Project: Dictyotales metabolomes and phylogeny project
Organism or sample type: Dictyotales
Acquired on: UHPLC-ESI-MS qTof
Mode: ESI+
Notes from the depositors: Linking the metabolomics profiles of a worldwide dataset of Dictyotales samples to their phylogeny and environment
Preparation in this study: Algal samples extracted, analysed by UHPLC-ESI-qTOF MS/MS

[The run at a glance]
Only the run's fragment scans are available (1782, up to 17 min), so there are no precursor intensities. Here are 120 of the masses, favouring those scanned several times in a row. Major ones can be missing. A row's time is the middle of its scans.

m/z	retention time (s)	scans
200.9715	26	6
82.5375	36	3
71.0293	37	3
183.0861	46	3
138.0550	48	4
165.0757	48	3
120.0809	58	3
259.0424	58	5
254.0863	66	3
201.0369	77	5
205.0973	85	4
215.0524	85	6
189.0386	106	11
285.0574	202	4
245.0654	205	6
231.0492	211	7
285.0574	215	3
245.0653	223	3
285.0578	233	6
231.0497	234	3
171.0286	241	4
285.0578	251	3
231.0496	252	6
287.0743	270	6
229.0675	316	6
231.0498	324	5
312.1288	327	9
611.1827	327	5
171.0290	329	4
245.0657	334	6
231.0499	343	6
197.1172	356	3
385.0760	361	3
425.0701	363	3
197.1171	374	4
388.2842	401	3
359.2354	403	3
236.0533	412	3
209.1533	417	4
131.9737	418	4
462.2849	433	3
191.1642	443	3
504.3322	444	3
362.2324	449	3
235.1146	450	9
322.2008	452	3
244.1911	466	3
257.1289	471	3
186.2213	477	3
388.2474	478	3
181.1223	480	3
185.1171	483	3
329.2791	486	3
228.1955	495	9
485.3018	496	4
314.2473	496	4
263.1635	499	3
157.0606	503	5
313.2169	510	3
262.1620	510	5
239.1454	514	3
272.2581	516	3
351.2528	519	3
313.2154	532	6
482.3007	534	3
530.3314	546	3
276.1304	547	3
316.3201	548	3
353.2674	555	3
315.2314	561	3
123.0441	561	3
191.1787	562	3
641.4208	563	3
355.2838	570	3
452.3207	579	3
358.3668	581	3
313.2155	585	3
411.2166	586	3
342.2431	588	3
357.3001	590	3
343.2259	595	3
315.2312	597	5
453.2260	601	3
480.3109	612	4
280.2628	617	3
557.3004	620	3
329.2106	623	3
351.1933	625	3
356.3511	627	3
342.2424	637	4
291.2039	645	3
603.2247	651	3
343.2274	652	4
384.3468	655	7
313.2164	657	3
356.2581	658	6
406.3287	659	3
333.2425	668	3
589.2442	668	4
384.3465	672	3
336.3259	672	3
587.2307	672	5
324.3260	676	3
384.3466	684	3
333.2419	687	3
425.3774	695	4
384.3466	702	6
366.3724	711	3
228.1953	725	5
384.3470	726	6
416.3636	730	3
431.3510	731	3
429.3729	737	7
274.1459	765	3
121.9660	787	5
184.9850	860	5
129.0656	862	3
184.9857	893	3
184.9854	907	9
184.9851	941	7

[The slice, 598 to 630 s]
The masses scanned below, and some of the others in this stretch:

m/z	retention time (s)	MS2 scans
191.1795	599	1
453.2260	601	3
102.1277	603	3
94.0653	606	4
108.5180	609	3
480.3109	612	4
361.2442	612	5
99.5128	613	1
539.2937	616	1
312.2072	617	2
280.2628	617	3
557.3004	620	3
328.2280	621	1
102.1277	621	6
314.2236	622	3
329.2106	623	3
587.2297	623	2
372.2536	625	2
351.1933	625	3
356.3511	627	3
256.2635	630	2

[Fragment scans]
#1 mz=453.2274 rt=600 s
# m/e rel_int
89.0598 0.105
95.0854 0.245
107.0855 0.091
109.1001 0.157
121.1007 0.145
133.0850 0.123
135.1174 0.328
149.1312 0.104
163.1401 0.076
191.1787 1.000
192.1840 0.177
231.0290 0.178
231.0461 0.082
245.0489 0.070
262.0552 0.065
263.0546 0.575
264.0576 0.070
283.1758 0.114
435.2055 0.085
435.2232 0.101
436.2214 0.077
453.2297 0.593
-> Ion formula probably C27H33O6+. (p = 0.51).
Fragment ions:
  95.0854 C7H11+
  107.0855 C8H11+
  121.1007 C9H13+
  135.1174 C10H15+
  191.1787 C14H23+
  231.0290 C12H7O5+
  263.0546 C13H11O6+
  453.2297 C27H33O6+ (precursor)

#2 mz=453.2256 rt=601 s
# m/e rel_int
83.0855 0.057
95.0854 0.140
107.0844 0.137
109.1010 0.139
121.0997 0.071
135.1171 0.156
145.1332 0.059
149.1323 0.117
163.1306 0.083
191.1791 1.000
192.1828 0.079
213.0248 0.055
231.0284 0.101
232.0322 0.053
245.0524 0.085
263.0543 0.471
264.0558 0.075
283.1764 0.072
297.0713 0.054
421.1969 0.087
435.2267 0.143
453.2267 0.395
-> Ion formula probably C27H33O6+. (p = 0.51).
Fragment ions:
  83.0855 C6H11+
  95.0854 C7H11+
  109.1010 C8H13+
  135.1171 C10H15+
  149.1323 C11H17+
  191.1791 C14H23+
  231.0284 C12H7O5+
  263.0543 C13H11O6+
  453.2267 C27H33O6+ (precursor)

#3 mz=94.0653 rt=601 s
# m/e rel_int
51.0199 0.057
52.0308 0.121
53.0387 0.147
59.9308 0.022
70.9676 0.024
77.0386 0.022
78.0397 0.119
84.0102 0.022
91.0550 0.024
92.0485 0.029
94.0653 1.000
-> Ion formula C6H8N+; adduct and structure open.

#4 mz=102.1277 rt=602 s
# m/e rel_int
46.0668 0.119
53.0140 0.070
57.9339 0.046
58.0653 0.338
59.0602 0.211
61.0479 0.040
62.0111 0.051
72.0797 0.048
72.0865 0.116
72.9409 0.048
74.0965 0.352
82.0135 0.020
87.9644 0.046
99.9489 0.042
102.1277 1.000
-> Ion formula C6H16N+; adduct and structure open. This scan alone may not settle the call.

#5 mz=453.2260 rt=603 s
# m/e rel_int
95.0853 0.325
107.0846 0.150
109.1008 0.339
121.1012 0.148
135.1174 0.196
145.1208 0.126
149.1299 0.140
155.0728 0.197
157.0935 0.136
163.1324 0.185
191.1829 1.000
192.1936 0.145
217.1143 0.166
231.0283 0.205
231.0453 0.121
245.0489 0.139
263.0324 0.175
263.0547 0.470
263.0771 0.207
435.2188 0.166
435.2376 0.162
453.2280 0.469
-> By mass alone: 163.1324 C8H19O3+, 135.1174 C10H15+, 121.1012 C9H13+, 109.1008 C8H13+, 107.0846 C8H11+, 95.0853 C7H11+. No formula scored well. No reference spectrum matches.

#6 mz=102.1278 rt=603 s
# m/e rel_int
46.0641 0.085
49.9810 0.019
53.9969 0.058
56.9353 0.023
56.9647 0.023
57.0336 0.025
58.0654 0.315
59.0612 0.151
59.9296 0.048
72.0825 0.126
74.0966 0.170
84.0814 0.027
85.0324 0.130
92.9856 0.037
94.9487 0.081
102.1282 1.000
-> Ion formula C6H16N+; adduct and structure open. This scan alone may not settle the call.

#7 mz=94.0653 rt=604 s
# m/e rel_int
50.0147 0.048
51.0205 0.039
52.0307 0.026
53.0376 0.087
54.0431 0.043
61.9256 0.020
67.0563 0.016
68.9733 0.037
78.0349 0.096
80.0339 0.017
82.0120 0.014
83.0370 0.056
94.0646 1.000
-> Ion formula C6H8N+; adduct and structure open. This scan alone may not settle the call.

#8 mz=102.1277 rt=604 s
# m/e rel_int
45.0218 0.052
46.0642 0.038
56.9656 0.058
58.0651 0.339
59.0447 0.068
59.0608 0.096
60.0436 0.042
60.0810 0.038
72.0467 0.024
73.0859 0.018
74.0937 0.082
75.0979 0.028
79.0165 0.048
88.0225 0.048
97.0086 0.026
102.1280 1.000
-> Ion formula C6H16N+; adduct and structure open. This scan alone may not settle the call.

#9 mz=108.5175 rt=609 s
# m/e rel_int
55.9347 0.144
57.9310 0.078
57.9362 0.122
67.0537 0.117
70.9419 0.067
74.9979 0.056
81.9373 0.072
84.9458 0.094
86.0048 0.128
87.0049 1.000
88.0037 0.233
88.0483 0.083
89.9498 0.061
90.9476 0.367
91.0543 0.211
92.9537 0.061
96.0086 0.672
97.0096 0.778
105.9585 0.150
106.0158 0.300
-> No formula scored well. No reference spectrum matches.

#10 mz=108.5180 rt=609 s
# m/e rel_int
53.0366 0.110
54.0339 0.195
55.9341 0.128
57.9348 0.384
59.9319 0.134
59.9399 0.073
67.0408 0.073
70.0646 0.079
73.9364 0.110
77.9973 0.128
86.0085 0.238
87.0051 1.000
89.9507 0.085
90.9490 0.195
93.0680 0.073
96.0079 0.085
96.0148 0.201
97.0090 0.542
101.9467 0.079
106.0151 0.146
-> No formula scored well. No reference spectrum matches.

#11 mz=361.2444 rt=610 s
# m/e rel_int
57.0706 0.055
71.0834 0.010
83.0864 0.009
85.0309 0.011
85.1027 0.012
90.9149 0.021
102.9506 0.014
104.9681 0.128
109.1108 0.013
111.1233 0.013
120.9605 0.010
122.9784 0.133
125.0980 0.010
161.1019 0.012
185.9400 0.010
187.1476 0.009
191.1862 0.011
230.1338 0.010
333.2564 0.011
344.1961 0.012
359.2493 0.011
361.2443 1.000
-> By mass alone: 83.0864 C6H11+, 57.0706 C4H9+. No formula scored well. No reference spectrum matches.

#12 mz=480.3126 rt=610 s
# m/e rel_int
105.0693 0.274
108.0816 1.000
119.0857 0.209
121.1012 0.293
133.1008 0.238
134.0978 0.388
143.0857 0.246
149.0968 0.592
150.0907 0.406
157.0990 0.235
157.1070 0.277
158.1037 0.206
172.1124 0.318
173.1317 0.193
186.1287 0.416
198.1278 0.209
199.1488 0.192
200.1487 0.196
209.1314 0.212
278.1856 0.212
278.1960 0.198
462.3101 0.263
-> By mass alone: 173.1317 C13H17+, 172.1124 C12H14N+, 149.0968 C10H13O+, 143.0857 C11H11+, 133.1008 C10H13+, 121.1012 C9H13+, 119.0857 C9H11+, 108.0816 C7H10N+, 105.0693 C8H9+. No formula scored well. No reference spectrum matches.

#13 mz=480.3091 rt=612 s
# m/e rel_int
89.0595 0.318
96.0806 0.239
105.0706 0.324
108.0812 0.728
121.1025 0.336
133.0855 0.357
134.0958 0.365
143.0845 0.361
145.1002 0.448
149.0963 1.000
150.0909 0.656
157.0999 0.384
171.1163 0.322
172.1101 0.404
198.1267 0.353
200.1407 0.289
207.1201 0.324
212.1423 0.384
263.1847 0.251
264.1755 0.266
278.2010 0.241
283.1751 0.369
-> By mass alone: 171.1163 C13H15+, 149.0963 C10H13O+, 134.0958 C9H12N+, 108.0812 C7H10N+, 105.0706 C8H9+, 96.0806 C6H10N+, 89.0595 C4H9O2+. No formula scored well. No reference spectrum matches.

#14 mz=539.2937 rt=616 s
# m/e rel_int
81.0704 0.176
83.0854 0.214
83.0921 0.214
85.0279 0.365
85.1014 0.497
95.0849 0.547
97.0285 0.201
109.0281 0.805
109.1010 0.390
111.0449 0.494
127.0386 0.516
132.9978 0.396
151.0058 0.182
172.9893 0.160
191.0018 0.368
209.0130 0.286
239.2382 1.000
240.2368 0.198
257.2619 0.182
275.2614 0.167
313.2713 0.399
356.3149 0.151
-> By mass alone: 111.0449 C6H7O2+, 109.1010 C8H13+, 97.0285 C5H5O2+, 95.0849 C7H11+, 85.1014 C6H13+, 85.0279 C4H5O2+, 83.0854 C6H11+, 81.0704 C6H9+. No formula scored well. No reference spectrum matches.

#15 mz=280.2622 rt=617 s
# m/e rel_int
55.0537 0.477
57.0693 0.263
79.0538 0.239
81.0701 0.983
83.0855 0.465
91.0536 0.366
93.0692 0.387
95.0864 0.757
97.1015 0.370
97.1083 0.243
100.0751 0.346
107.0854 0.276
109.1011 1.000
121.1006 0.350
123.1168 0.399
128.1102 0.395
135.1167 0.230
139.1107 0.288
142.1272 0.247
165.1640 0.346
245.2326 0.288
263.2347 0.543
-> A weak lead: FA 18:2 amide, C18H33NO, [M+H]+. (p = 0.55).
Fragment ions:
  55.0537 C4H7+
  57.0693 C4H9+
  79.0538 C6H7+
  81.0701 C6H9+
  83.0855 C6H11+
  91.0536 C7H7+
  93.0692 C7H9+
  95.0864 C7H11+
  97.1015 C7H13+
  100.0751 C5H10NO+
  107.0854 C8H11+
  109.1011 C8H13+
  121.1006 C9H13+
  123.1168 C9H15+
  135.1167 C10H15+
  139.1107 C9H15O+
  165.1640 C12H21+

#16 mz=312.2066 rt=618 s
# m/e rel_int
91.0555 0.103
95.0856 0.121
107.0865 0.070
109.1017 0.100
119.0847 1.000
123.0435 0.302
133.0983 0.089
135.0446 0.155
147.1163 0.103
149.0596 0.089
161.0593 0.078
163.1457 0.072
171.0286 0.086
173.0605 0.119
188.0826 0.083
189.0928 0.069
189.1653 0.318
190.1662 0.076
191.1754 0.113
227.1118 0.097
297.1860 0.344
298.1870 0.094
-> By mass alone: 147.1163 C11H15+, 119.0847 C9H11+, 109.1017 C8H13+, 95.0856 C7H11+. No formula scored well. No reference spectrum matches.

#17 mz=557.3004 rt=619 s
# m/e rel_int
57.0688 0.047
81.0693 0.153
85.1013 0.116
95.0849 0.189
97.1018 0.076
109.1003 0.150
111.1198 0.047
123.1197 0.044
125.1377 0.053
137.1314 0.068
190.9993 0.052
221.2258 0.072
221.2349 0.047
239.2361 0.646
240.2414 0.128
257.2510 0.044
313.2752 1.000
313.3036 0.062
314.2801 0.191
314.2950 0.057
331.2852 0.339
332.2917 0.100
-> A weak lead: SQMG 16:0, C25H48O11S, [M+H]+. (p = 0.63).
Fragment ions:
  81.0693 C6H9+
  85.1013 C6H13+
  95.0849 C7H11+
  97.1018 C7H13+
  109.1003 C8H13+
  221.2258 C16H29+
  239.2361 C16H31O+
  313.2752 C19H37O3+
  331.2852 C19H39O4+

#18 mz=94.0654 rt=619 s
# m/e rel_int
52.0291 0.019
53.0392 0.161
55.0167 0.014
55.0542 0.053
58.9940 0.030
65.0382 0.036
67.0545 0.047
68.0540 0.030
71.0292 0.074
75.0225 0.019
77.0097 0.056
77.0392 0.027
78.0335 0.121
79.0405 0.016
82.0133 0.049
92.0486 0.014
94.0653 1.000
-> Ion formula C6H8N+; adduct and structure open. This scan alone may not settle the call. (p = 0.96).
Fragment ions:
  53.0392 C4H5+
  55.0542 C4H7+
  65.0382 C5H5+
  67.0545 C5H7+
  77.0392 C6H5+
  78.0335 C5H4N+
  94.0653 C6H8N+ (precursor)

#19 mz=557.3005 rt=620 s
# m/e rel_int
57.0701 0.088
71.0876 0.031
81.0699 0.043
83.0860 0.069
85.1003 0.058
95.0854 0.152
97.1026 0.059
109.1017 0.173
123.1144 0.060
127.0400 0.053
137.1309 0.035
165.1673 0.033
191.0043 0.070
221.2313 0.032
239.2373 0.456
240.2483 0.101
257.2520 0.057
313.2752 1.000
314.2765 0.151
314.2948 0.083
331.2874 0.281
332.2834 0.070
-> A weak lead: SQMG 16:0, C25H48O11S, [M+H]+. This scan alone may not settle the call. (p = 0.61).
Fragment ions:
  57.0701 C4H9+
  81.0699 C6H9+
  83.0860 C6H11+
  85.1003 C6H13+
  95.0854 C7H11+
  109.1017 C8H13+
  239.2373 C16H31O+
  313.2752 C19H37O3+

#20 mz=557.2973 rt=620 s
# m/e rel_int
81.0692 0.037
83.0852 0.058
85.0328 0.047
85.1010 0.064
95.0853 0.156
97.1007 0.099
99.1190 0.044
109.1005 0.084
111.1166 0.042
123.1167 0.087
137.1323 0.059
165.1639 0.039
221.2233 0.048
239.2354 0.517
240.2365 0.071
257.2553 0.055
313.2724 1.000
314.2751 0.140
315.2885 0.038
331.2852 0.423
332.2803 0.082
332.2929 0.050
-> A weak lead: SQMG 16:0, C25H48O11S, [M+H]+. (p = 0.63).
Fragment ions:
  83.0852 C6H11+
  85.1010 C6H13+
  95.0853 C7H11+
  97.1007 C7H13+
  109.1005 C8H13+
  111.1166 C8H15+
  123.1167 C9H15+
  137.1323 C10H17+
  313.2724 C19H37O3+
  331.2852 C19H39O4+

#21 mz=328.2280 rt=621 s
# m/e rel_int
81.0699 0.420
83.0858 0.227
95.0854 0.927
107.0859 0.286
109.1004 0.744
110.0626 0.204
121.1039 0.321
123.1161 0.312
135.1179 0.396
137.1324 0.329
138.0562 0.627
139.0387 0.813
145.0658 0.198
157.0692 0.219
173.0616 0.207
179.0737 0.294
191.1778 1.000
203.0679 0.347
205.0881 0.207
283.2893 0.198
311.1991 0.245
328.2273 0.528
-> By mass alone: 137.1324 C10H17+, 123.1161 C9H15+, 109.1004 C8H13+, 107.0859 C8H11+, 95.0854 C7H11+, 83.0858 C6H11+, 81.0699 C6H9+. No formula scored well. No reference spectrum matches.

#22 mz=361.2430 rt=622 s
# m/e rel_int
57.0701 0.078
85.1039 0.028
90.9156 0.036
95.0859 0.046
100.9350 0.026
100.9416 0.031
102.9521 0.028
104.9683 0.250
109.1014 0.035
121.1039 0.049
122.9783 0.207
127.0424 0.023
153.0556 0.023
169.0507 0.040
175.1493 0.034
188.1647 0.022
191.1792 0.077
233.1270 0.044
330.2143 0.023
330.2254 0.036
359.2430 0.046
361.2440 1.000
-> By mass alone: 109.1014 C8H13+, 95.0859 C7H11+, 57.0701 C4H9+. No formula scored well. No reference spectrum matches.

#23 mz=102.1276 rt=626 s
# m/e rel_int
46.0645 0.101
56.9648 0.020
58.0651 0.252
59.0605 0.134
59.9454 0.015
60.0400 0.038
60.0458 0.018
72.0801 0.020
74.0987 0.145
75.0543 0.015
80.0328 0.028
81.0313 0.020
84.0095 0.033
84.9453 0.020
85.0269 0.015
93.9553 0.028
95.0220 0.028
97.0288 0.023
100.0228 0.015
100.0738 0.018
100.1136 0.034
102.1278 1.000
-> Ion formula C6H16N+; adduct and structure open. This scan alone may not settle the call.

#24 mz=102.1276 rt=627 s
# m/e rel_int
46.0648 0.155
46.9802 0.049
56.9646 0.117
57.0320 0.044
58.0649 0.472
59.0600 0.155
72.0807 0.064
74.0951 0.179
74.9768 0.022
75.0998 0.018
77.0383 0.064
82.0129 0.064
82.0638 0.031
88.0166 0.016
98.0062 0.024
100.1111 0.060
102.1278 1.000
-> Tentatively Triethylamine, CCN(CC)CC (C6H15N, [M+H]+). (p = 0.61). Likely class: Organonitrogen compounds. This scan alone may not settle the call.
Ranked candidates for C6H15N [M+H]+:
  Triethylamine, CCN(CC)CC 0.61
  none of these 0.39
Fragment ions:
  46.0648 C2H8N+
  58.0649 C3H8N+
  72.0807 C4H10N+
  102.1278 C6H16N+ (precursor)

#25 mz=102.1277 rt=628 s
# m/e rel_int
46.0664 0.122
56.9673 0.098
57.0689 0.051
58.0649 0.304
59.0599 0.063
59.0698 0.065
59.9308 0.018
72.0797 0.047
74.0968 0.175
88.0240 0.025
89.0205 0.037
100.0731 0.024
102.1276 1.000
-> Ion formula C6H16N+; adduct and structure open. This scan alone may not settle the call.

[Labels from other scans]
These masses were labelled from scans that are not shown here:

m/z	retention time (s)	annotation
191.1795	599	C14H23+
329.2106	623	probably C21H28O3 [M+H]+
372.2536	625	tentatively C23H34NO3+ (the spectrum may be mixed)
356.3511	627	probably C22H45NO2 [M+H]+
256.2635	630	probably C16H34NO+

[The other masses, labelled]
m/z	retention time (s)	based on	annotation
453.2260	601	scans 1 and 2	tentatively C27H33O6+
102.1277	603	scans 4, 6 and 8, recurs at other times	probably C6H16N+ (perhaps background, or a peak's tail)
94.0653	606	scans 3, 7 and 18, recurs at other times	probably C6H8N+ (perhaps background, or a peak's tail)
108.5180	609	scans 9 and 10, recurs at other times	not assigned (perhaps background, or a peak's tail)
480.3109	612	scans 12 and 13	not assigned
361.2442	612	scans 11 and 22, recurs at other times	not assigned (perhaps background, or a peak's tail)
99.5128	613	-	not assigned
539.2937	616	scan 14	not assigned
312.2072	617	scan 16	not assigned
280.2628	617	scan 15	tentatively FA 18:2 amide, C18H33NO [M+H]+
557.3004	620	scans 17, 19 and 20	tentatively SQMG 16:0, C25H48O11S [M+H]+
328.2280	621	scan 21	not assigned
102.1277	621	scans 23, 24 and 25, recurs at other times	tentatively Triethylamine, C6H15N [M+H]+, usually a lab contaminant (perhaps background, or a peak's tail)
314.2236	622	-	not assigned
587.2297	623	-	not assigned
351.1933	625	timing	probably [M+Na]+ of the molecule that gives 329.2106 (C21H28O3)

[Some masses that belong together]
- At 623 s, 2 masses probably come from one molecule, C21H28O3: 329.2106 [M+H]+ and 351.1933 [M+Na]+.